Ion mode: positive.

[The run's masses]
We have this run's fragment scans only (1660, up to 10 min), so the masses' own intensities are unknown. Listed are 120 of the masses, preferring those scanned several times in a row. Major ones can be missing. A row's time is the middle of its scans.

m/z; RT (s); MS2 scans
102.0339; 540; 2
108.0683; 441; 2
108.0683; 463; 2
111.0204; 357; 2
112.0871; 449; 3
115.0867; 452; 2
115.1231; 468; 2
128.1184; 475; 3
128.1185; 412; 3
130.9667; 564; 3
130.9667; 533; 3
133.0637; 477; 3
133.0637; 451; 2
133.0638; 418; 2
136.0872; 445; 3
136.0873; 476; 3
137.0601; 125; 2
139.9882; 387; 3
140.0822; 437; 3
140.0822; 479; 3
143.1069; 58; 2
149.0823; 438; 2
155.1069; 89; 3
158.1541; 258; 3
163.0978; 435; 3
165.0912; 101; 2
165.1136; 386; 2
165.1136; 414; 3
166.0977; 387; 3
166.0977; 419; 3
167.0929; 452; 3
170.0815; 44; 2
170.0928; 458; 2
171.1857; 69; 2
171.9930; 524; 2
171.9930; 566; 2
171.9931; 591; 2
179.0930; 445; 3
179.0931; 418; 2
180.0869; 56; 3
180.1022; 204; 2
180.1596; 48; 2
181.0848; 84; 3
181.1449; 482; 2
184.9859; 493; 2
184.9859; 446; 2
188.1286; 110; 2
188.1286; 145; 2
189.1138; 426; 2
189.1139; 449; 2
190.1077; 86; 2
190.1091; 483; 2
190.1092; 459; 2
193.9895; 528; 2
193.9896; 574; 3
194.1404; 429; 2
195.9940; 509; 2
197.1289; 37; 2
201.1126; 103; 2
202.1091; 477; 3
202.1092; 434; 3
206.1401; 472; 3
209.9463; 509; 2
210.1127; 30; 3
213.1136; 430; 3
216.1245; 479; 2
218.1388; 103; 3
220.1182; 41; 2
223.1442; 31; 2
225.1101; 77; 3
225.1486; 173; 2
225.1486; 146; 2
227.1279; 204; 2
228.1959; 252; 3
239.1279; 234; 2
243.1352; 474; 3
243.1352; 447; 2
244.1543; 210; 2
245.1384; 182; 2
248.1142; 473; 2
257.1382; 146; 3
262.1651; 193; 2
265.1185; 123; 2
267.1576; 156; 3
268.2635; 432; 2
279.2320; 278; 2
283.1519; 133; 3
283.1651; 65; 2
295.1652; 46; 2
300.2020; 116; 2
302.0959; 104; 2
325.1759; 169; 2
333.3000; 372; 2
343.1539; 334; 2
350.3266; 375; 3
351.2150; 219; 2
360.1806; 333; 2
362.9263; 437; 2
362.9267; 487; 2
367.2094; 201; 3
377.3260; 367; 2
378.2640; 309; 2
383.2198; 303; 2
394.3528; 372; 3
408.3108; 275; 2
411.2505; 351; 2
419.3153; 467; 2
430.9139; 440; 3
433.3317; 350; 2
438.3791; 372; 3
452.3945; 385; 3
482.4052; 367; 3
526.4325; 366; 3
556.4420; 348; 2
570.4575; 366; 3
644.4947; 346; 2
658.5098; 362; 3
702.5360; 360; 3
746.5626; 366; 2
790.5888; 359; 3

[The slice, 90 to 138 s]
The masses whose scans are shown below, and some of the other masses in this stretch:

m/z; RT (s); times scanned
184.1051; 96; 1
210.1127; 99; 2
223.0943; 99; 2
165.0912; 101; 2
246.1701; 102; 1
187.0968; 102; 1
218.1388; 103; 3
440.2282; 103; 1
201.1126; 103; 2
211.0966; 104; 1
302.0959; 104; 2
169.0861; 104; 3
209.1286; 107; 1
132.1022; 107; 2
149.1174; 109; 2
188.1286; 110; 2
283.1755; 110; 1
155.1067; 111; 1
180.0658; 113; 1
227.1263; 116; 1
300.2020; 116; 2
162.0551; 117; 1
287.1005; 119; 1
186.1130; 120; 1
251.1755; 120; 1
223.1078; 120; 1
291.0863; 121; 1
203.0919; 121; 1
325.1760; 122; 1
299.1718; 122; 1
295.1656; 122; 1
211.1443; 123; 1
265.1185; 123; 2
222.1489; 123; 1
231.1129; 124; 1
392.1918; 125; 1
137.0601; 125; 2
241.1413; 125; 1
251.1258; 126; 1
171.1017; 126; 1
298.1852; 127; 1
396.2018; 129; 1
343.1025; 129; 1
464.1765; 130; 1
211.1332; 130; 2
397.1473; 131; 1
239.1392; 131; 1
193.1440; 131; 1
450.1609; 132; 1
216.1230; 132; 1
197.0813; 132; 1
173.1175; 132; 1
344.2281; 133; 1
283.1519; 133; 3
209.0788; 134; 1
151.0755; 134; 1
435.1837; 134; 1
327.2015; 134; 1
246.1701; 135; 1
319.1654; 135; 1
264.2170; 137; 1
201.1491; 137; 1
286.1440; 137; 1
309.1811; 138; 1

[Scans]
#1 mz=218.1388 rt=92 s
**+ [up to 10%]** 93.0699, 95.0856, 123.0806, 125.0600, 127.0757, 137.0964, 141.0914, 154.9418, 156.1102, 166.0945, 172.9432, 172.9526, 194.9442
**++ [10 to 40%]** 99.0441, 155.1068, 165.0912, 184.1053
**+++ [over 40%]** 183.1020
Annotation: Likely formula C10H16O4 ([M+NH4]+, ion C10H20NO4+).
Peaks:
  93.0699 = C7H9+
  99.0441 = C5H7O2+
  123.0806 = C8H11O+
  125.0600 = C7H9O2+
  127.0757 = C7H11O2+ loss of C3H9NO2
  137.0964 = C9H13O+
  155.1068 = C9H15O2+ loss of CH5NO2
  165.0912 = C10H13O2+ loss of 2 H2O + NH3
  183.1020 = C10H15O3+ loss of H2O + NH3
Structure candidates for C10H16O4 [M+NH4]+, most likely first:
  0.18 6,9-dioxo-decanoic acid, CC(=O)CCC(=O)CCCCC(=O)O
  0.82 none of these

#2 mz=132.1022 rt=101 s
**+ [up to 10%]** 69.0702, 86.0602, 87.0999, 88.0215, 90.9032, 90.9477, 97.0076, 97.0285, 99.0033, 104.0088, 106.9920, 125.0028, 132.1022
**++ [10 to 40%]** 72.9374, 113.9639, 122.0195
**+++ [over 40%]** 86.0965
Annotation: Likely formula C6H13NO2 ([M+H]+, ion C6H14NO2+). Likely class: Carboxylic acids and derivatives.
Peaks:
  69.0702 = C5H9+ loss of CH5NO2
  86.0965 = C5H12N+ loss of CH2O2
  132.1022 = C6H14NO2+ precursor
Structure candidates for C6H13NO2 [M+H]+, most likely first:
  0.23 Leucine, CC(C)CC(N)C(=O)O
  0.12 Isoleucine, CCC(C)C(N)C(=O)O
  0.05 Norleucine, CCCCC(N)C(=O)O
  0.60 none of these

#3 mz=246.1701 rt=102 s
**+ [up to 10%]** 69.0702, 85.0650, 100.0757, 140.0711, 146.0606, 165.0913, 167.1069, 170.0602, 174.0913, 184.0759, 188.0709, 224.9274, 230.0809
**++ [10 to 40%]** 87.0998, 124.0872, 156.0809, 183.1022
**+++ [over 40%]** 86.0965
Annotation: Composition C12H24NO4+; not identified further. Likely class: Carboxylic acids and derivatives.
Peaks:
  69.0702 = C5H9+
  86.0965 = C5H12N+
  100.0757 = C5H10NO+
  165.0913 = C10H13O2+
  183.1022 = C10H15O3+

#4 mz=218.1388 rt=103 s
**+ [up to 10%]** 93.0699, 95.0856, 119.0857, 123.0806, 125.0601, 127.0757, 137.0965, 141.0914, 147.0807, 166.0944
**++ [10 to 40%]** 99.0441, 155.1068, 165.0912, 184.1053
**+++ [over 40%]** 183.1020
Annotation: Likely formula C10H16O4 ([M+NH4]+, ion C10H20NO4+).
Peaks:
  99.0441 = C5H7O2+
  123.0806 = C8H11O+
  127.0757 = C7H11O2+ loss of C3H9NO2
  137.0965 = C9H13O+
  141.0914 = C8H13O2+ loss of C2H7NO2
  155.1068 = C9H15O2+ loss of CH5NO2
  165.0912 = C10H13O2+ loss of 2 H2O + NH3
  183.1020 = C10H15O3+ loss of H2O + NH3
Structure candidates for C10H16O4 [M+NH4]+, most likely first:
  0.18 6,9-dioxo-decanoic acid, CC(=O)CCC(=O)CCCCC(=O)O
  0.82 none of these

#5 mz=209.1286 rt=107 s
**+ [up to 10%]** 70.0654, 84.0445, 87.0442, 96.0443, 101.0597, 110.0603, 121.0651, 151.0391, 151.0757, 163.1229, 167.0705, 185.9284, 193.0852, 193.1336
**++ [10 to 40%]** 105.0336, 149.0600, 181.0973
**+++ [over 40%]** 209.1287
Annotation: Composition C11H17N2O2+; not identified further.
Peaks:
  70.0654 = C4H8N+
  84.0445 = C4H6NO+
  87.0442 = C4H7O2+
  96.0443 = C5H6NO+
  101.0597 = C5H9O2+
  105.0336 = C7H5O+
  110.0603 = C6H8NO+ loss of C5H9NO
  121.0651 = C8H9O+ loss of C3H8N2O
  149.0600 = C9H9O2+ loss of C2H8N2
  151.0757 = C9H11O2+ loss of C2H6N2
  163.1229 = C10H15N2+ loss of CH2O2
  181.0973 = C9H13N2O2+ loss of C2H4
  209.1287 = C11H17N2O2+ precursor

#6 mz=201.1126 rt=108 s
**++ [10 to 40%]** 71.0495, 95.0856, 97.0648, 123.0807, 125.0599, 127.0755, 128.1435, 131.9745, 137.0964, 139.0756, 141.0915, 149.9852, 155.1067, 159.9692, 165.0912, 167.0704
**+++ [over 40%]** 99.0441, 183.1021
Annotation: This mass peaks at the same time as that of scan 1, and together they fit one molecule, C10H16O4, as [M+NH4]+ there and [M+H]+ here. That would make the ion C10H17O4+.
Peaks:
  71.0495 = C4H7O+
  95.0856 = C7H11+
  97.0648 = C6H9O+
  99.0441 = C5H7O2+
  123.0807 = C8H11O+ loss of C2H6O3
  125.0599 = C7H9O2+ loss of C3H8O2
  127.0755 = C7H11O2+ loss of C3H6O2
  137.0964 = C9H13O+ loss of CH2O2 + H2O
  139.0756 = C8H11O2+ loss of C2H6O2
  141.0915 = C8H13O2+ loss of C2H4O2
  155.1067 = C9H15O2+ loss of CH2O2
  165.0912 = C10H13O2+ loss of 2 H2O
  167.0704 = C9H11O3+
  183.1021 = C10H15O3+ loss of H2O

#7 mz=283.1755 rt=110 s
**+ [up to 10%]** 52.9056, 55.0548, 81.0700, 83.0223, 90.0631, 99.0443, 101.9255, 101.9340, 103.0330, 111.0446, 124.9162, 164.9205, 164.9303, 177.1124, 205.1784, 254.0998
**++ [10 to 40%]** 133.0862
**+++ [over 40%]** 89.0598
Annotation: C12H26O7, seen as [M+H]+; assigned to Hexaethylene glycol, OCCOCCOCCOCCOCCOCCO. Likely class: Organooxygen compounds.
Peaks:
  89.0598 = C4H9O2+ from *CCOCCO
  99.0443 = C5H7O2+
  133.0862 = C6H13O3+ from *CCOCCOCCO
  177.1124 = C8H17O4+ from *CCOCCOCCOCCO
Structure candidates for C12H26O7 [M+H]+, most likely first:
  0.93 Hexaethylene glycol, OCCOCCOCCOCCOCCOCCO
  0.07 none of these

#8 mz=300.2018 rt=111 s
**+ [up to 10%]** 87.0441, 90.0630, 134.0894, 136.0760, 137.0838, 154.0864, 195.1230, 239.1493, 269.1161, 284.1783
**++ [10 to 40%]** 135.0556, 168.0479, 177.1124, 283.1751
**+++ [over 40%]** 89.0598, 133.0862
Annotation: C12H26O7, seen as [M+NH4]+; assigned to Hexaethylene glycol, OCCOCCOCCOCCOCCOCCO. Likely class: Organooxygen compounds.
Peaks:
  89.0598 = C4H9O2+ from *CCOCCO
  133.0862 = C6H13O3+ from *CCOCCOCCO
  154.0864 = C8H12NO2+
  283.1751 = C12H27O7+ loss of NH3
Structure candidates for C12H26O7 [M+NH4]+, most likely first:
  0.91 Hexaethylene glycol, OCCOCCOCCOCCOCCOCCO
  0.09 none of these

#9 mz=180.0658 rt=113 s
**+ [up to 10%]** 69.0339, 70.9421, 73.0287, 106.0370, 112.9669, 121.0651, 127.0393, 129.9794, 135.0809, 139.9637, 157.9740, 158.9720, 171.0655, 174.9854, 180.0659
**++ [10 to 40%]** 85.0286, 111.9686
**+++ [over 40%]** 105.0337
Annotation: Composition C9H10NO3+; not identified further. Likely class: Benzene and substituted derivatives.
Peaks:
  69.0339 = C4H5O+
  73.0287 = C3H5O2+
  85.0286 = C4H5O2+ loss of C5H5NO
  105.0337 = C7H5O+ loss of C2H5NO2
  127.0393 = C6H7O3+ loss of C3H3N
  180.0659 = C9H10NO3+ precursor

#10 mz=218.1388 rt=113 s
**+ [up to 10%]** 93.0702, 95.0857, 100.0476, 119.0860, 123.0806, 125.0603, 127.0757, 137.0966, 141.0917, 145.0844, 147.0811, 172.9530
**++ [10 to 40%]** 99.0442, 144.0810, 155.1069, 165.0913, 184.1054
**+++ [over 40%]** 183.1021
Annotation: Likely formula C10H16O4 ([M+NH4]+, ion C10H20NO4+).
Peaks:
  99.0442 = C5H7O2+
  123.0806 = C8H11O+
  127.0757 = C7H11O2+ loss of C3H9NO2
  137.0966 = C9H13O+
  141.0917 = C8H13O2+ loss of C2H7NO2
  155.1069 = C9H15O2+ loss of CH5NO2
  165.0913 = C10H13O2+ loss of 2 H2O + NH3
  183.1021 = C10H15O3+ loss of H2O + NH3
Structure candidates for C10H16O4 [M+NH4]+, most likely first:
  0.17 6,9-dioxo-decanoic acid, CC(=O)CCC(=O)CCCCC(=O)O
  0.83 none of these

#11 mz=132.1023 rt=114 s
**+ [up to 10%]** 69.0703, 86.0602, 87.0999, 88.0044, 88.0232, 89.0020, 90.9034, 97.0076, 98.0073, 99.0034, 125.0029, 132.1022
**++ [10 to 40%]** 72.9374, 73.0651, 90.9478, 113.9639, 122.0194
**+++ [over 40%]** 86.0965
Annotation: Likely formula C6H13NO2 ([M+H]+, ion C6H14NO2+). Likely class: Carboxylic acids and derivatives.
Peaks:
  69.0703 = C5H9+ loss of CH5NO2
  73.0651 = C4H9O+ loss of C2H5NO
  86.0965 = C5H12N+ loss of CH2O2
  132.1022 = C6H14NO2+ precursor
Structure candidates for C6H13NO2 [M+H]+, most likely first:
  0.22 Leucine, CC(C)CC(N)C(=O)O
  0.12 Isoleucine, CCC(C)C(N)C(=O)O
  0.05 Norleucine, CCCCC(N)C(=O)O
  0.61 none of these

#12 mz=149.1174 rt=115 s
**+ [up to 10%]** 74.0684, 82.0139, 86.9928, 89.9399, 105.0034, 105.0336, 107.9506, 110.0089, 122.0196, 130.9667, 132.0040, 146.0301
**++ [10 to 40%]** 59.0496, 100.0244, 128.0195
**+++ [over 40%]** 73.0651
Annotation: Likely formula C7H16O3 ([M+H]+, ion C7H17O3+). Likely class: Organooxygen compounds.
Peaks:
  59.0496 = C3H7O+ loss of C4H10O2
  73.0651 = C4H9O+ loss of C3H8O2

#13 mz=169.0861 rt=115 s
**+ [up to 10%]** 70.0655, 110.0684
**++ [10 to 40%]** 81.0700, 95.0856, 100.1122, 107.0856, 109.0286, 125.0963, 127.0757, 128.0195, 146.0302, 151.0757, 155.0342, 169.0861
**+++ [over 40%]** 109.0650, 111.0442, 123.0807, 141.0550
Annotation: Likely formula C9H12O3 ([M+H]+, ion C9H13O3+).
Peaks:
  81.0700 = C6H9+ loss of C3H4O3
  95.0856 = C7H11+ loss of C2H2O3
  107.0856 = C8H11+ loss of CH2O3
  109.0286 = C6H5O2+ loss of C3H8O
  109.0650 = C7H9O+ loss of C2H4O2
  111.0442 = C6H7O2+ loss of C3H6O
  123.0807 = C8H11O+ loss of CH2O2
  125.0963 = C8H13O+ loss of CO2
  127.0757 = C7H11O2+ loss of C2H2O
  141.0550 = C7H9O3+ loss of C2H4
  151.0757 = C9H11O2+ loss of H2O
  169.0861 = C9H13O3+ precursor

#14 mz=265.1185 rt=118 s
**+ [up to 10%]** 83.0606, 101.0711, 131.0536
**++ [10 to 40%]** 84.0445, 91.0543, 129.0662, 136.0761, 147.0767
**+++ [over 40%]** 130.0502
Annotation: Level 2: Phenylacetylglutamine | C13H16N2O4 | [M+H]+ | NC(=O)CCC(NC(=O)Cc1ccccc1)C(=O)O. Class: Carboxylic acids and derivatives.
Peaks:
  83.0606 = C4H7N2+
  84.0445 = C4H6NO+
  91.0543 = C7H7+ benzyl/tropylium
  101.0711 = C4H9N2O+
  129.0662 = C5H9N2O2+
  130.0502 = C5H8NO3+ from *C(CCC(N)=O)C(=O)O
  136.0761 = C8H10NO+ from *NC(=O)Cc1ccccc1
  147.0767 = C5H11N2O3+ from *NC(CCC(N)=O)C(=O)O

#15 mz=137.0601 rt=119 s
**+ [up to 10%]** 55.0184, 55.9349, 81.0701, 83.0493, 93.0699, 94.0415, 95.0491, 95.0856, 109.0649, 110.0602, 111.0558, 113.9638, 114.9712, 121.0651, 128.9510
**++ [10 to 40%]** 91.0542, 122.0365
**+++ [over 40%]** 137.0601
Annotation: Composition C8H9O2+; not identified further.
Peaks:
  55.0184 = C3H3O+ loss of C5H6O
  81.0701 = C6H9+ loss of C2O2
  83.0493 = C5H7O+ loss of C3H2O
  91.0542 = C7H7+ loss of CH2O2
  93.0699 = C7H9+ loss of CO2
  94.0415 = C6H6O+•
  95.0491 = C6H7O+ loss of C2H2O
  109.0649 = C7H9O+ loss of CO
  122.0365 = C7H6O2+•
  137.0601 = C8H9O2+ precursor

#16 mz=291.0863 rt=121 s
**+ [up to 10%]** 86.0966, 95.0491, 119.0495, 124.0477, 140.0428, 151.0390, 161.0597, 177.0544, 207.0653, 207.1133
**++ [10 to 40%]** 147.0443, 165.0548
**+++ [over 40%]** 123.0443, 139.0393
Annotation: Level 2: epicatechin | C15H14O6 | [M+H]+ | C1(c2ccc(O)c(O)c2)Oc2cc(O)cc(O)c2CC1O The isomer 3`,4,4`,5,7-Pentahydroxyflavan (Oc1cc(O)c2c(c1)OC(c1ccc(O)c(O)c1)CC2O) fits about as well.
Peaks:
  95.0491 = C6H7O+
  119.0495 = C8H7O+
  123.0443 = C7H7O2+
  139.0393 = C7H7O3+
  147.0443 = C9H7O2+
  151.0390 = C8H7O3+
  161.0597 = C10H9O2+
  165.0548 = C9H9O3+
  177.0544 = C10H9O3+
  207.0653 = C11H11O4+ loss of C4H4O2

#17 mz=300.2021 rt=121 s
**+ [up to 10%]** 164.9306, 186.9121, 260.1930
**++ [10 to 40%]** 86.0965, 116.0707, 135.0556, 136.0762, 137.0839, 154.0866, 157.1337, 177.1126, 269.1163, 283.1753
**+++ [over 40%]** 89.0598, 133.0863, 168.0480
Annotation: Composition C12H30NO7+; not identified further. Likely class: Organooxygen compounds.
Peaks:
  89.0598 = C4H9O2+
  133.0863 = C6H13O3+
  154.0866 = C8H12NO2+
  283.1753 = C12H27O7+ loss of NH3

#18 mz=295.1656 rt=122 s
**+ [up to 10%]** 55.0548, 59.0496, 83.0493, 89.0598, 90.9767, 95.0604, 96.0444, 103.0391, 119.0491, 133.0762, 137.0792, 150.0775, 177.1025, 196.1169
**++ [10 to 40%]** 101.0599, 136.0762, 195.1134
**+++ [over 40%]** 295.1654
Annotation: Composition C15H23N2O4+; not identified further.
Peaks:
  55.0548 = C4H7+
  59.0496 = C3H7O+
  83.0493 = C5H7O+
  95.0604 = C5H7N2+
  96.0444 = C5H6NO+
  101.0599 = C5H9O2+
  133.0762 = C8H9N2+
  136.0762 = C8H10NO+
  177.1025 = C10H13N2O+
  195.1134 = C10H15N2O2+
  295.1654 = C15H23N2O4+ precursor

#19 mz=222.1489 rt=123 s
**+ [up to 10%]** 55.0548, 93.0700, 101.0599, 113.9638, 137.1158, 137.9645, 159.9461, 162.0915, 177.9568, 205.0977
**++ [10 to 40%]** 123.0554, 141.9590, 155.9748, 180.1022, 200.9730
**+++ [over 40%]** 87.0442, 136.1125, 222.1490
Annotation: Composition C13H20NO2+; not identified further.
Peaks:
  55.0548 = C4H7+
  87.0442 = C4H7O2+
  93.0700 = C7H9+
  101.0599 = C5H9O2+
  136.1125 = C9H14N+ loss of C4H6O2
  162.0915 = C10H12NO+ loss of C3H8O
  180.1022 = C10H14NO2+ loss of C3H6
  222.1490 = C13H20NO2+ precursor

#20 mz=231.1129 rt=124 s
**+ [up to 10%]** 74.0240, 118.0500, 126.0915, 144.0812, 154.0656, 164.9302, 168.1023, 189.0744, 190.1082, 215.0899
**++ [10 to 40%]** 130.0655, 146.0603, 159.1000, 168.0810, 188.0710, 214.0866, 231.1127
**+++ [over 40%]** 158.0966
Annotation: [M+H]+ of C13H14N2O2. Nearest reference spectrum Tetrahydroharman-3-carboxylic acid, CC1NC(C(=O)O)Cc2c1[nH]c1ccccc21; the fit is partial, so an isomer is as likely.
Peaks:
  74.0240 = C2H4NO2+
  130.0655 = C9H8N+
  144.0812 = C10H10N+ loss of C3H5NO2
  146.0603 = C9H8NO+ loss of C4H7NO
  154.0656 = C11H8N+ loss of C2H7NO2
  158.0966 = C11H12N+ loss of C2H3NO2
  168.0810 = C12H10N+ loss of CH5NO2
  188.0710 = C11H10NO2+ loss of C2H5N
  214.0866 = C13H12NO2+ loss of NH3
  231.1127 = C13H15N2O2+ precursor

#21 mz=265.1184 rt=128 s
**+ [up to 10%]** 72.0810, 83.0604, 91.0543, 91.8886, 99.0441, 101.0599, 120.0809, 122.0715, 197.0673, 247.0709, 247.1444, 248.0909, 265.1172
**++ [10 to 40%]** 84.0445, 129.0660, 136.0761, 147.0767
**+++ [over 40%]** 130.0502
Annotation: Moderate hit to Phenylacetylglutamine, NC(=O)CCC(NC(=O)Cc1ccccc1)C(=O)O; C13H16N2O4 as [M+H]+. The formula is firmer than the structure.
Peaks:
  83.0604 = C4H7N2+
  84.0445 = C4H6NO+
  91.0543 = C7H7+
  129.0660 = C5H9N2O2+
  130.0502 = C5H8NO3+
  136.0761 = C8H10NO+
  147.0767 = C5H11N2O3+
  265.1172 = C13H17N2O4+ precursor

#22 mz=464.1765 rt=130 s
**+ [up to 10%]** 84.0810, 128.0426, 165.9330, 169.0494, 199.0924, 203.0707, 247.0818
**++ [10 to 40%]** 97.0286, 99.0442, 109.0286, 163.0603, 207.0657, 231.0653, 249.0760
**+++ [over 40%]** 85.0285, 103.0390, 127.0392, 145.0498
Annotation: Composition C19H30NO12+; not identified further.
Peaks:
  85.0285 = C4H5O2+
  97.0286 = C5H5O2+
  99.0442 = C5H7O2+
  103.0390 = C4H7O3+
  109.0286 = C6H5O2+
  127.0392 = C6H7O3+
  145.0498 = C6H9O4+
  163.0603 = C6H11O5+
  169.0494 = C8H9O4+
  203.0707 = C12H11O3+
  207.0657 = C11H11O4+
  231.0653 = C13H11O4+
  247.0818 = C10H15O7+
  249.0760 = C13H13O5+

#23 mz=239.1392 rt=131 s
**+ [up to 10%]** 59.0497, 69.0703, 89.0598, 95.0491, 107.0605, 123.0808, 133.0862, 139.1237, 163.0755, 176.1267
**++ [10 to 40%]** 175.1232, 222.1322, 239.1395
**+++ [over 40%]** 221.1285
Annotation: Likely formula C12H18N2O3 ([M+H]+, ion C12H19N2O3+). Likely class: Carboxylic acids and derivatives.
Peaks:
  107.0605 = C6H7N2+
  175.1232 = C11H15N2+ loss of CH2O2 + H2O
  221.1285 = C12H17N2O2+ loss of H2O
  239.1395 = C12H19N2O3+ precursor

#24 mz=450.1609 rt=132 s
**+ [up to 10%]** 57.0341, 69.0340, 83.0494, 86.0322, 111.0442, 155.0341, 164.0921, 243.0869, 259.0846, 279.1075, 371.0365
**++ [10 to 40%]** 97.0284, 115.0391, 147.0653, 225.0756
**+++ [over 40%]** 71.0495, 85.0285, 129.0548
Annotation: Likely formula C18H24O12 ([M+NH4]+, ion C18H28NO12+). Likely class: Organooxygen compounds.
Peaks:
  57.0341 = C3H5O+
  69.0340 = C4H5O+
  71.0495 = C4H7O+
  83.0494 = C5H7O+
  85.0285 = C4H5O2+
  97.0284 = C5H5O2+
  111.0442 = C6H7O2+
  115.0391 = C5H7O3+
  129.0548 = C6H9O3+
  147.0653 = C6H11O4+
  155.0341 = C7H7O4+
  164.0921 = C6H14NO4+
  225.0756 = C11H13O5+
  279.1075 = C11H19O8+

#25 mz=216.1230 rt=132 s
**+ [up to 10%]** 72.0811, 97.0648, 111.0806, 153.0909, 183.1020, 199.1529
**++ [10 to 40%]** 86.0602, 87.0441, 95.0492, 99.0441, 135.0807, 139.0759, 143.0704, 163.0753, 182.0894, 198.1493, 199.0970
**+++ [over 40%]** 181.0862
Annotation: Likely formula C10H14O4 ([M+NH4]+, ion C10H18NO4+).
Peaks:
  87.0441 = C4H7O2+
  95.0492 = C6H7O+
  97.0648 = C6H9O+
  99.0441 = C5H7O2+
  111.0806 = C7H11O+
  135.0807 = C9H11O+
  139.0759 = C8H11O2+ loss of C2H7NO2
  143.0704 = C7H11O3+ loss of C3H7NO
  153.0909 = C9H13O2+ loss of CH5NO2
  163.0753 = C10H11O2+ loss of 2 H2O + NH3
  181.0862 = C10H13O3+ loss of H2O + NH3
  199.0970 = C10H15O4+ loss of NH3
Structure candidates for C10H14O4 [M+NH4]+, most likely first:
  0.15 1-(2-methyl-5-oxooxolan-2-yl)pentane-1,4-dione, CC(=O)CCC(=O)C1(C)CCC(=O)O1
  0.03 5-methyl-5-[(5-oxooxolan-2-yl)methyl]oxolan-2-one, CC1(CC2CCC(=O)O2)CCC(=O)O1
  0.82 none of these

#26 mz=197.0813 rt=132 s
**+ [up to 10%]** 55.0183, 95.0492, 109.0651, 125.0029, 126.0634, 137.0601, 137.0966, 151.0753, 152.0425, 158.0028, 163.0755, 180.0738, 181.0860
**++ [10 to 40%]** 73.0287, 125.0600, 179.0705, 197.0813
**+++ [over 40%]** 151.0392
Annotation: Likely formula C10H12O4 ([M+H]+, ion C10H13O4+). Likely class: Organooxygen compounds.
Peaks:
  73.0287 = C3H5O2+
  95.0492 = C6H7O+
  125.0600 = C7H9O2+ loss of C3H4O2
  137.0601 = C8H9O2+ loss of C2H4O2
  151.0392 = C8H7O3+ loss of C2H6O
  179.0705 = C10H11O3+ loss of H2O
  197.0813 = C10H13O4+ precursor
Structure candidates for C10H12O4 [M+H]+, most likely first:
  0.12 beta-Hydroxypropiovanillone, COc1cc(C(=O)CCO)ccc1O
  0.88 none of these

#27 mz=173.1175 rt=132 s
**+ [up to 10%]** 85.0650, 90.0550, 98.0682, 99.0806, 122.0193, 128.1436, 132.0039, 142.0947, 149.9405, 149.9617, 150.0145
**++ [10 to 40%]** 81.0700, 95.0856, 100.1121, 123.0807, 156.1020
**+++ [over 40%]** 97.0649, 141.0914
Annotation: Likely formula C9H16O3 ([M+H]+, ion C9H17O3+).
Peaks:
  81.0700 = C6H9+ loss of C3H8O3
  95.0856 = C7H11+ loss of C2H6O3
  97.0649 = C6H9O+ loss of C3H8O2
  123.0807 = C8H11O+
  141.0914 = C8H13O2+ loss of CH4O
Structure candidates for C9H16O3 [M+H]+, most likely first:
  0.11 methyl 3-(oxan-3-yl)propanoate, COC(=O)CCC1CCCOC1
  0.89 none of these

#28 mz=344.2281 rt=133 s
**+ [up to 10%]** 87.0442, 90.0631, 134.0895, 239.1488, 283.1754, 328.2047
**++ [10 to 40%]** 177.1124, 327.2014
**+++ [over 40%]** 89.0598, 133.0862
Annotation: C14H30O8, seen as [M+NH4]+; assigned to heptaethylene glycol, OCCOCCOCCOCCOCCOCCOCCO. Likely class: Organooxygen compounds.
Peaks:
  89.0598 = C4H9O2+ from *CCOCCO
  133.0862 = C6H13O3+ from *CCOCCOCCO
  177.1124 = C8H17O4+ from *CCOCCOCCOCCO
  327.2014 = C14H31O8+ loss of NH3
Structure candidates for C14H30O8 [M+NH4]+, most likely first:
  0.96 heptaethylene glycol, OCCOCCOCCOCCOCCOCCOCCO
  0.04 none of these

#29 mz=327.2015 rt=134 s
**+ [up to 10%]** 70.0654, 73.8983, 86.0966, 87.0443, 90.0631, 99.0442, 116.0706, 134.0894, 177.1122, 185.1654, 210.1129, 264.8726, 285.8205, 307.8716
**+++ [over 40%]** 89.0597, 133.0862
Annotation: Comes out with scan 28, and together they fit one molecule, C14H30O8, as [M+NH4]+ there and [M+H]+ here. C14H30O8, seen as [M+H]+; assigned to heptaethylene glycol, OCCOCCOCCOCCOCCOCCOCCO. Likely class: Organooxygen compounds. A better scan would help confirm this.
Peaks:
  89.0597 = C4H9O2+ from *CCOCCO
  99.0442 = C5H7O2+
  133.0862 = C6H13O3+ from *CCOCCOCCO
  177.1122 = C8H17O4+ from *CCOCCOCCOCCO
Structure candidates for C14H30O8 [M+H]+, most likely first:
  0.92 heptaethylene glycol, OCCOCCOCCOCCOCCOCCOCCO
  0.08 none of these

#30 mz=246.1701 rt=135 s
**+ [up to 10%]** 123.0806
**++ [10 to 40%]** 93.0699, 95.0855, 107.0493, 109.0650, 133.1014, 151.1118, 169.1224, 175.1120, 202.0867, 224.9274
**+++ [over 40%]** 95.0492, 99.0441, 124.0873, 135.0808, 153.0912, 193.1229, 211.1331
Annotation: Likely formula C12H20O4 ([M+NH4]+, ion C12H24NO4+).
Peaks:
  93.0699 = C7H9+
  95.0492 = C6H7O+
  95.0855 = C7H11+
  99.0441 = C5H7O2+
  107.0493 = C7H7O+
  109.0650 = C7H9O+
  123.0806 = C8H11O+
  133.1014 = C10H13+
  135.0808 = C9H11O+
  151.1118 = C10H15O+
  153.0912 = C9H13O2+
  169.1224 = C10H17O2+ loss of C2H7NO2
  175.1120 = C12H15O+
  193.1229 = C12H17O2+ loss of 2 H2O + NH3
  211.1331 = C12H19O3+ loss of H2O + NH3

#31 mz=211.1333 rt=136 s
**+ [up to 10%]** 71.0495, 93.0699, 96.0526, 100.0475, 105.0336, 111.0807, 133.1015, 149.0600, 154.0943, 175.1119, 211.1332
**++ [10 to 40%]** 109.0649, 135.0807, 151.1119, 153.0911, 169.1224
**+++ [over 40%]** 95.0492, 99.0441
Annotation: Appears at about the same time as scan 30, and together they fit one molecule, C12H20O4, as [M+NH4]+ there and [M+H-H2O]+ here. The ion is then C12H19O3+.
Peaks:
  71.0495 = C4H7O+
  93.0699 = C7H9+
  95.0492 = C6H7O+
  99.0441 = C5H7O2+
  105.0336 = C7H5O+
  109.0649 = C7H9O+
  133.1015 = C10H13+ loss of C2H6O3
  135.0807 = C9H11O+ loss of C3H8O2
  149.0600 = C9H9O2+
  151.1119 = C10H15O+ loss of C2H4O2
  153.0911 = C9H13O2+ loss of C3H6O
  169.1224 = C10H17O2+ loss of C2H2O
  175.1119 = C12H15O+ loss of 2 H2O
  211.1332 = C12H19O3+ precursor

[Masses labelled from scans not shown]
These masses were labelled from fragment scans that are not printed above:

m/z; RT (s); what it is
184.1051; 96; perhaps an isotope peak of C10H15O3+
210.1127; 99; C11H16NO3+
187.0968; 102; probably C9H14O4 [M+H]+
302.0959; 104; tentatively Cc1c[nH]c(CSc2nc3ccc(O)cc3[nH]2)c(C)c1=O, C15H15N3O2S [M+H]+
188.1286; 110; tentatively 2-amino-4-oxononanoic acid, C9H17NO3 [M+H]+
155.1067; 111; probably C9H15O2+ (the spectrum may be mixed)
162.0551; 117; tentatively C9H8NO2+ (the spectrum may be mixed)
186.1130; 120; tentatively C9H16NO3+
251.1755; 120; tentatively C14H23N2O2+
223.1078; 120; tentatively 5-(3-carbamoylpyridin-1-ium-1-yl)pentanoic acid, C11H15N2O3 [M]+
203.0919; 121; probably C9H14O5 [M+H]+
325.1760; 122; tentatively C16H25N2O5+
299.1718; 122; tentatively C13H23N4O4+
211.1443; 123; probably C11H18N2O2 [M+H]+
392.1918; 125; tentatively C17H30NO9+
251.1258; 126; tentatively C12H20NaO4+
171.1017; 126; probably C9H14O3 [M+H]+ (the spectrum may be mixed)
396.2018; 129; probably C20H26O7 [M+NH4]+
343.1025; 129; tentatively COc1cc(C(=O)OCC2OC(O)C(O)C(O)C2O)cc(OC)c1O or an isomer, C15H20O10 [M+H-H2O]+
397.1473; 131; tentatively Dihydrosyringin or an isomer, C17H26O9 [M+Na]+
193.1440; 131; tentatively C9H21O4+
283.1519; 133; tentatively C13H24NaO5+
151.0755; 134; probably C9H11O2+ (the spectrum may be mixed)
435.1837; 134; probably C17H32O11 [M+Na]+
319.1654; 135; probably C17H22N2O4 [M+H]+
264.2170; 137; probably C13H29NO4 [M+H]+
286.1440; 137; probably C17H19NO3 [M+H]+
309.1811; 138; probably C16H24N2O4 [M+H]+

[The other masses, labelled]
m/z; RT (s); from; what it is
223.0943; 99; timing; probably [M+Na]+ of the molecule that gives 218.1388 (C10H16O4)
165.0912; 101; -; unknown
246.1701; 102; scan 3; C12H24NO4+
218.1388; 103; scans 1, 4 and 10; probably C10H16O4 [M+NH4]+
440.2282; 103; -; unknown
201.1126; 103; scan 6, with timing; probably [M+H]+ of the molecule that gives 218.1388 (C10H16O4)
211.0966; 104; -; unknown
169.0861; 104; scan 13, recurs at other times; probably C9H12O3 [M+H]+ (perhaps background, or a peak's tail)
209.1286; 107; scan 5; C11H17N2O2+
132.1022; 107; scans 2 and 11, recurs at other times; probably C6H13NO2 [M+H]+ (perhaps background, or a peak's tail)
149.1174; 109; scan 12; probably C7H16O3 [M+H]+
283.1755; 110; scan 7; Hexaethylene glycol, C12H26O7 [M+H]+, usually a lab contaminant
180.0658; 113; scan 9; C9H10NO3+
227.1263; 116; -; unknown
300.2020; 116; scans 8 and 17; Hexaethylene glycol, C12H26O7 [M+NH4]+, usually a lab contaminant
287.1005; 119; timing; probably [M+Na]+ of the molecule that gives 265.1185 (putatively Phenylacetylglutamine)
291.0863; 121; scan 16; putatively epicatechin or an isomer, C15H14O6 [M+H]+
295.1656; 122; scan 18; C15H23N2O4+
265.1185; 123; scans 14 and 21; putatively Phenylacetylglutamine, C13H16N2O4 [M+H]+
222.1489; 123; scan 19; C13H20NO2+
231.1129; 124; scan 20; tentatively Tetrahydroharman-3-carboxylic acid or an isomer, C13H14N2O2 [M+H]+
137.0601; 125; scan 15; C8H9O2+
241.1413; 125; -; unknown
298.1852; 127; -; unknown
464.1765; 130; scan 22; C19H30NO12+
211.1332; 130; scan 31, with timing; probably [M+H-H2O]+ of the molecule that gives 246.1701 (C12H20O4)
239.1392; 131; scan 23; probably C12H18N2O3 [M+H]+
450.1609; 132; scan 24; probably C18H24O12 [M+NH4]+
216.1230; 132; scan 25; probably C10H14O4 [M+NH4]+
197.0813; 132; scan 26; probably C10H12O4 [M+H]+
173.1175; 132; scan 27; probably C9H16O3 [M+H]+
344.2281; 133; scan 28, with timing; probably [M+NH4]+ of the molecule that gives 327.2015 (likely heptaethylene glycol), usually a lab contaminant
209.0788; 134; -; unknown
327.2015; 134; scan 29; likely heptaethylene glycol, C14H30O8 [M+H]+, usually a lab contaminant
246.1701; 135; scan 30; probably C12H20O4 [M+NH4]+
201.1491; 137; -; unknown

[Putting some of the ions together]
- At 103 s, 3 masses probably come from one molecule, C10H16O4: 218.1388 [M+NH4]+, 201.1126 [M+H]+ and 223.0943 [M+Na]+.
- At 123 s, 2 masses probably come from one molecule, putatively Phenylacetylglutamine (C13H16N2O4): 265.1185 [M+H]+ and 287.1005 [M+Na]+.
- At 134 s, 2 masses probably come from one molecule, likely heptaethylene glycol (C14H30O8), usually a lab contaminant: 327.2015 [M+H]+ and 344.2281 [M+NH4]+.
- At 135 s, 2 masses probably come from one molecule, C12H20O4: 246.1701 [M+NH4]+ and 211.1332 [M+H-H2O]+.